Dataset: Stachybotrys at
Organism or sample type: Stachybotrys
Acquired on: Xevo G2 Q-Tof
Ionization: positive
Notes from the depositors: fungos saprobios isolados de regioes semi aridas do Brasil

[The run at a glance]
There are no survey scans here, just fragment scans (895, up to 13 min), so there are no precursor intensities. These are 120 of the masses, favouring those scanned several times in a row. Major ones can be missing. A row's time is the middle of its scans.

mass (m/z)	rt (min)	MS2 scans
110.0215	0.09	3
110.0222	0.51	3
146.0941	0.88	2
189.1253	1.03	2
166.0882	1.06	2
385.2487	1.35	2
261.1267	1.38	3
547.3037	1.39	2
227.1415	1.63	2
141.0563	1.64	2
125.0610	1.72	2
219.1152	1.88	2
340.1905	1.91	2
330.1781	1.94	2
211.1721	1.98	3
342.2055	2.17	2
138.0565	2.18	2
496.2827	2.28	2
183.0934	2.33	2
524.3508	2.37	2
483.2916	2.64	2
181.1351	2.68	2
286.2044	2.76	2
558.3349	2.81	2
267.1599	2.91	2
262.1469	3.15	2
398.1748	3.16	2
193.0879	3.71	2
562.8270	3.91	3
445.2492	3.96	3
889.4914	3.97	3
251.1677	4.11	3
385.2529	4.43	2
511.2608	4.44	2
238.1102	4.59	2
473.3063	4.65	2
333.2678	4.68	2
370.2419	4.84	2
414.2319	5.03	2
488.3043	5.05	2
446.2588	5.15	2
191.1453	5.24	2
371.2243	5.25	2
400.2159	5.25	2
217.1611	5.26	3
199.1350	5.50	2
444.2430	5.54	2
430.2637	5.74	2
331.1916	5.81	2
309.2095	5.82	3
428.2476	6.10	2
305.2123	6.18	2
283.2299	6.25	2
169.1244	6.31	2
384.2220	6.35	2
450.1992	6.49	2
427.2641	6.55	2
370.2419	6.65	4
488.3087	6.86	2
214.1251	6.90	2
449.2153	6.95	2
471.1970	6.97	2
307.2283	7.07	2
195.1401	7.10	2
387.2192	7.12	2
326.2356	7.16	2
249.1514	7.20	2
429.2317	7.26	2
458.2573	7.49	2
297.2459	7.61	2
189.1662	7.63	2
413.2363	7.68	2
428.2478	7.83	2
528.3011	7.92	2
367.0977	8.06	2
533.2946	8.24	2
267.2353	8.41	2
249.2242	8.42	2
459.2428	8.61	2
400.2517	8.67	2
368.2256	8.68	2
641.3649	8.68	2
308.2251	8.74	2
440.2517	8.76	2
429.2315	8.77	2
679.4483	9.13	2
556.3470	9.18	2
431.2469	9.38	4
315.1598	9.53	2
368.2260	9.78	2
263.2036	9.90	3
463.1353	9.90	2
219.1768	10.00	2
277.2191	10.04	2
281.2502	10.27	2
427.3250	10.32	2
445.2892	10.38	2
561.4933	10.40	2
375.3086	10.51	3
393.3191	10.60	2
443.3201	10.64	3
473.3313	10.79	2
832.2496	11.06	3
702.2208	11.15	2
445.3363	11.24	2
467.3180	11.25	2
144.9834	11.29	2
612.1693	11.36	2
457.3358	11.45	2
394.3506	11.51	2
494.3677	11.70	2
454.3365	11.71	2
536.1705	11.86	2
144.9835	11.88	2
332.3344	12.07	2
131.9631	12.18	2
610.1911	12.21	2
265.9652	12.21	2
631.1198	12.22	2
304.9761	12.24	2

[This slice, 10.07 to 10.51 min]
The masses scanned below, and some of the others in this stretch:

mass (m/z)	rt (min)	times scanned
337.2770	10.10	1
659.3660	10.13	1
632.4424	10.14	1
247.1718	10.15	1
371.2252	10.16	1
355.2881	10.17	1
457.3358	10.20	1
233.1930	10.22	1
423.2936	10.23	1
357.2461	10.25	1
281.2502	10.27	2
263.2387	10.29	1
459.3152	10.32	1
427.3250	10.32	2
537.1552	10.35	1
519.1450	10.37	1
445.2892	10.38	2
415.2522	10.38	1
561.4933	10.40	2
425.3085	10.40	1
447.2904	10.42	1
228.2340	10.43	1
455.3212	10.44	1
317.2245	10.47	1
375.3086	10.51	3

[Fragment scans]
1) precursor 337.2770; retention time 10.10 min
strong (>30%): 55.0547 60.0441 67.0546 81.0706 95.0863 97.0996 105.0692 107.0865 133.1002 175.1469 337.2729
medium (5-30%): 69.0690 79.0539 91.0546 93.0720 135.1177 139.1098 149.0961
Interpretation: Best ion formula, uncertain: C21H37O3+.
Ranked candidates for C21H36O3 [M+H]+:
- oxiran-2-ylmethyl (9Z,12Z)-octadeca-9,12-dienoate, CCCCCC=CCC=CCCCCCCCC(=O)OCC1CO1 0.06
- 3-hexadec-15-enylidene-5-(hydroxymethyl)oxolan-2-one, C=CCCCCCCCCCCCCCC=C1CC(CO)OC1=O 0.05
- Pregnanetriol, CC(O)C1(O)CCC2C3CCC4CC(O)CCC4(C)C3CCC21C 0.03
- none of these 0.86

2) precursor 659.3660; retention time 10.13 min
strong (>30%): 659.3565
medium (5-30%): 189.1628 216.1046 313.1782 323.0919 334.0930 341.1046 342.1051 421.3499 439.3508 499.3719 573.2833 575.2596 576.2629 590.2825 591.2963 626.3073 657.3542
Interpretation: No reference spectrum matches. No formula scored well. Losses from the precursor: C5H8 to 591.2963.

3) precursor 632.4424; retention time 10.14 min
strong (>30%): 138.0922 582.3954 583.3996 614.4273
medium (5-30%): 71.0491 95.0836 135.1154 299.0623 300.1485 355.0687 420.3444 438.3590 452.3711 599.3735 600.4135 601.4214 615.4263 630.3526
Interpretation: A weak lead: HexCer 27:2;O4, C33H61NO10, [M+H]+.

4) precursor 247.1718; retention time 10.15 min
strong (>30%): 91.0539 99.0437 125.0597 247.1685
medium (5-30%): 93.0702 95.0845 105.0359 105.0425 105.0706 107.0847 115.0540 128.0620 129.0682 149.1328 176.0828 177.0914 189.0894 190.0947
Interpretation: Composition C16H23O2+; not identified further.

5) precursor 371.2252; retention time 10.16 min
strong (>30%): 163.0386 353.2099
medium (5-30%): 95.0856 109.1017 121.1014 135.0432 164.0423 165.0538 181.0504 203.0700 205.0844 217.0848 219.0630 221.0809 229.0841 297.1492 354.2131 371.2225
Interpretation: Composition C23H31O4+; not identified further.

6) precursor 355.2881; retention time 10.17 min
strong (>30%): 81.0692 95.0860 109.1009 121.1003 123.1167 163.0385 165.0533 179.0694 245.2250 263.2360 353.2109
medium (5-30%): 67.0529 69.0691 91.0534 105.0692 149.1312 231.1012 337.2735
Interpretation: Composition C21H39O4+; not identified further.

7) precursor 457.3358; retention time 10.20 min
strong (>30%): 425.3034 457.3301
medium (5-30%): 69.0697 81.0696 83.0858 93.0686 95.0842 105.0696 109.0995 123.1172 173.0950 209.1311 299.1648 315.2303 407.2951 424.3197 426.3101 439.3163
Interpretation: Best ion formula, uncertain: C29H45O4+.
Ranked candidates for C29H44O4 [M+H]+:
- COC1C2=CC(=O)CCC2(C)C2CCC3(C)C(=C2C1O)C(O)CC3C(C)C=CC(C)C(C)C 0.31
- none of these 0.69

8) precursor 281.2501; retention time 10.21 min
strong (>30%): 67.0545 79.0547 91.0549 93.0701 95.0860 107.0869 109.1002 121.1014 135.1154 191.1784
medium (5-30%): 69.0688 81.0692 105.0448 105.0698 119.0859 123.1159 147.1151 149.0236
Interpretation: Composition C18H33O2+; not identified further.
Ranked candidates for C18H32O2 [M+H]+:
- CCOC1CC2C(C)(CCC3C(C)(C)CCCC32C)O1 0.06
- COC1(C)CCC2C(C)(C)CCCC2(C)C1CC(C)=O 0.05
- none of these 0.89

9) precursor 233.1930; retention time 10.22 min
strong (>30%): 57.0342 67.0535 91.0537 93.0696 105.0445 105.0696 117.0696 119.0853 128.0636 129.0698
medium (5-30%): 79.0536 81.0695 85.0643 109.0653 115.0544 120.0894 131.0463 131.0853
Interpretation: Best ion formula, uncertain: C16H25O+.

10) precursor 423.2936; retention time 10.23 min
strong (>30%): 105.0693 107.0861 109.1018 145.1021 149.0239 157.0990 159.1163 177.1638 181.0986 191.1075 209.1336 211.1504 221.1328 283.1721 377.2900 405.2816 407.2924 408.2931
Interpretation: Composition C28H39O3+; not identified further.

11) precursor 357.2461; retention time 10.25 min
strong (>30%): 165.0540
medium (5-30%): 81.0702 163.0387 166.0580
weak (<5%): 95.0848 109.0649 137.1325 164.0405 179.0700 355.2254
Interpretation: Likely formula C23H32O3 ([M+H]+, ion C23H33O3+).
Ranked candidates for C23H32O3 [M+H]+:
- CC(C)=CCCC(C)=CCCC(C)=CCc1c(O)cc(C)c(C=O)c1O 0.09
- 1-Formylneogrifolin, CC(C)=CCCC(C)=CCCC(C)=CCc1c(C)c(C=O)cc(O)c1O 0.05
- none of these 0.86

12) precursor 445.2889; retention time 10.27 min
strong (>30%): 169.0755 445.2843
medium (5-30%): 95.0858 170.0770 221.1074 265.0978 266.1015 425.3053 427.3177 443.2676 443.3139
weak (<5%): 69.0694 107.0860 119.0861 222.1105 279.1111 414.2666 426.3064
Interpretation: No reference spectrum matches. Ranked ion formulas (unconfirmed): C29H37N2O2+, score 0.23. By mass alone: 119.0861 C9H11+, 107.0860 C8H11+, 95.0858 C7H11+, 69.0694 C5H9+.

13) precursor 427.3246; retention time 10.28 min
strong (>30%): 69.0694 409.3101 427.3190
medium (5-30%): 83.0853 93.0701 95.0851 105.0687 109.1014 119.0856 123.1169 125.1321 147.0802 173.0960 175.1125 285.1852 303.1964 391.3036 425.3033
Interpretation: Composition C28H43O3+; not identified further.

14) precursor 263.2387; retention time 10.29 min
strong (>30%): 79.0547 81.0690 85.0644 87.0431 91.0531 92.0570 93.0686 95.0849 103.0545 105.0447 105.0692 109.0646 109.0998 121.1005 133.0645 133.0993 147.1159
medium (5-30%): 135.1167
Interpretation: Composition C18H31O+; not identified further.

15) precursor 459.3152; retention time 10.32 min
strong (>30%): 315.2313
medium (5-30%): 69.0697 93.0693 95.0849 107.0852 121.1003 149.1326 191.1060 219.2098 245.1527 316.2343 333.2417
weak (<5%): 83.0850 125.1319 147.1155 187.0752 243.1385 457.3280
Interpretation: Tentatively Chaxine B, CC(C)C(C)C=CC(C)C1CCC2C(=CC(=O)OC3(C)CCC(O)CC3=O)C(=O)CCC21C or a related isomer (C28H42O5, [M+H]+).
Ranked candidates for C28H42O5 [M+H]+:
- Chaxine B, CC(C)C(C)C=CC(C)C1CCC2C(=CC(=O)OC3(C)CCC(O)CC3=O)C(=O)CCC21C 0.41
- CC(C)C(C)C=CC(C)C1CCC2C(=CC(=O)OC3CCC(C)(O)C(=O)C3)C(=O)CCC21C 0.16
- none of these 0.43

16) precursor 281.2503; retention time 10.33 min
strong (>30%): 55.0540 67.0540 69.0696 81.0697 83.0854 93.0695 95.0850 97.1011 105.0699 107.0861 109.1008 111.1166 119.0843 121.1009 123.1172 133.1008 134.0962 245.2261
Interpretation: Composition C18H33O2+; not identified further.

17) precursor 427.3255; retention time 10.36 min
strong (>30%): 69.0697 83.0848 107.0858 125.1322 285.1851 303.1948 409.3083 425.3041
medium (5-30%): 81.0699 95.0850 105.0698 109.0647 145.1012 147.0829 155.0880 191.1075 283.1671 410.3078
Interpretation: Likely formula C28H42O3 ([M+H]+, ion C28H43O3+).
Ranked candidates for C28H42O3 [M+H]+:
- 5,8-Epidioxyergosta-6,9(11),22-trien-3-ol, CC(C)C(C)C=CC(C)C1CCC2C34C=CC5(CC(O)CCC5(C)C3=CCC12C)OO4 0.07
- CC(C)C(C)C=CC(C)C1CCC2C3C(=O)C4OC45CC(O)CCC5(C)C3=CCC12C 0.06
- none of these 0.87

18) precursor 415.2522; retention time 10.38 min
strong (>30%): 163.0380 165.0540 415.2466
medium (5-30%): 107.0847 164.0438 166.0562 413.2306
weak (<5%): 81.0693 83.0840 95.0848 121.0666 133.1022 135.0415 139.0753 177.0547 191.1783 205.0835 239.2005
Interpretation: Likely formula C25H34O5 ([M+H]+, ion C25H35O5+).

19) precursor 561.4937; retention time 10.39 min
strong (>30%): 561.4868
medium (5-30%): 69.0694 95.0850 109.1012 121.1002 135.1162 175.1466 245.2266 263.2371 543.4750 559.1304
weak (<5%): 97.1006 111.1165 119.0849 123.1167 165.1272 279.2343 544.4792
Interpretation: Best ion formula, uncertain: C36H65O4+.

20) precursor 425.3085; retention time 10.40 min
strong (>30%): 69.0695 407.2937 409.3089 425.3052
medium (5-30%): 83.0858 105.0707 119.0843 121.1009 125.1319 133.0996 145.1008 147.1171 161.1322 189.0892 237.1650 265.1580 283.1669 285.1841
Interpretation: Best ion formula, uncertain: C28H41O3+.
Ranked candidates for C28H40O3 [M+H]+:
- Gymnasterone B, CC(C)C(C)C=CC(C)C1CC2OC23C2=CC(=O)C4CC(=O)CCC4(C)C2CCC13C 0.10
- none of these 0.90

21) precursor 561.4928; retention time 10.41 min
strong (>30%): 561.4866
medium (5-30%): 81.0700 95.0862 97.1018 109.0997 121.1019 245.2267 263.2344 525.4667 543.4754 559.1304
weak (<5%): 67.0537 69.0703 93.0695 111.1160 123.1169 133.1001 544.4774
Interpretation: Composition C36H65O4+; not identified further.

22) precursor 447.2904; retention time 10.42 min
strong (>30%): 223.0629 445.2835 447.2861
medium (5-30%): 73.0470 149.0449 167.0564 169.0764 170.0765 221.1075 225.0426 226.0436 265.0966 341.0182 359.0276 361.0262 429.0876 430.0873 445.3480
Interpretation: Best ion formula, uncertain: C28H40NaO3+. Another ion of the same compound would help confirm this. Much of the strong signal is not assigned to this ion.

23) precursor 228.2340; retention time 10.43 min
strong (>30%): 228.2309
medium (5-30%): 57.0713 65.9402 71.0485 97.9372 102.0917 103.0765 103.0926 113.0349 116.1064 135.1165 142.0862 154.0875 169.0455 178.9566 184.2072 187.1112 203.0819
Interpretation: Likely formula C14H29NO ([M+H]+, ion C14H30NO+).

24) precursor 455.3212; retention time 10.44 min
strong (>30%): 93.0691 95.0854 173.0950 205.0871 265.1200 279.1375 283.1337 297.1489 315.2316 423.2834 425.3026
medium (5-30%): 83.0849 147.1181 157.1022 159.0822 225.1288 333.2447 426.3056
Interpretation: Best ion formula, uncertain: C29H43O4+. A better scan would help confirm this.

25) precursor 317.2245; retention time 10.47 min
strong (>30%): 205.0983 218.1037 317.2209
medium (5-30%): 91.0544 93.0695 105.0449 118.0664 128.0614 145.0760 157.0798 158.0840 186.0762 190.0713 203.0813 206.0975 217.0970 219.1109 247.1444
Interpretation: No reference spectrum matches. No formula scored well. By mass alone: 93.0695 C7H9+, 91.0544 C7H7+. Possible markers: 91.0544 (benzyl or tropylium).

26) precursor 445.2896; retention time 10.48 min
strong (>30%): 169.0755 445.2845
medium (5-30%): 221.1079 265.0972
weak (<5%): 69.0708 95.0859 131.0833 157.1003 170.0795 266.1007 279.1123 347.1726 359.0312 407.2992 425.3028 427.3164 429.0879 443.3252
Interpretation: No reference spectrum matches. No formula scored well. By mass alone: 157.1003 C12H13+, 95.0859 C7H11+, 69.0708 C5H9+.

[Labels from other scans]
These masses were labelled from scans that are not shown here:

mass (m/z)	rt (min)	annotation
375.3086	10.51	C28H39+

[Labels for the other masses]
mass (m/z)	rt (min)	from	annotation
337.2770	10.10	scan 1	tentatively C21H37O3+
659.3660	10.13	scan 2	unlabelled
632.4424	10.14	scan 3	tentatively HexCer 27:2;O4, C33H61NO10 [M+H]+
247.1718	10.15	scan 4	C16H23O2+
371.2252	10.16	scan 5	C23H31O4+
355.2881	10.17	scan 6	C21H39O4+
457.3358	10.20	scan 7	tentatively C29H45O4+
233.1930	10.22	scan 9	tentatively C16H25O+
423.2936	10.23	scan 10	probably C28H39O3+
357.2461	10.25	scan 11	probably C23H32O3 [M+H]+
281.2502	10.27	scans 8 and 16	C18H33O2+
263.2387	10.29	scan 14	C18H31O+
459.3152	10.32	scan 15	tentatively Chaxine B or an isomer, C28H42O5 [M+H]+
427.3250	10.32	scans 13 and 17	probably C28H42O3 [M+H]+
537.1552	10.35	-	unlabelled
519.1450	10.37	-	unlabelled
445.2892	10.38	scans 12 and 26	unlabelled
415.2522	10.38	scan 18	probably C25H34O5 [M+H]+
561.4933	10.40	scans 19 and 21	tentatively C36H65O4+
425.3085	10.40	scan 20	tentatively C28H41O3+
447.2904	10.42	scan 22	tentatively C28H40NaO3+ (the spectrum may be mixed)
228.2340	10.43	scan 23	probably C14H29NO [M+H]+
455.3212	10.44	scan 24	tentatively C29H43O4+
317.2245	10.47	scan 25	unlabelled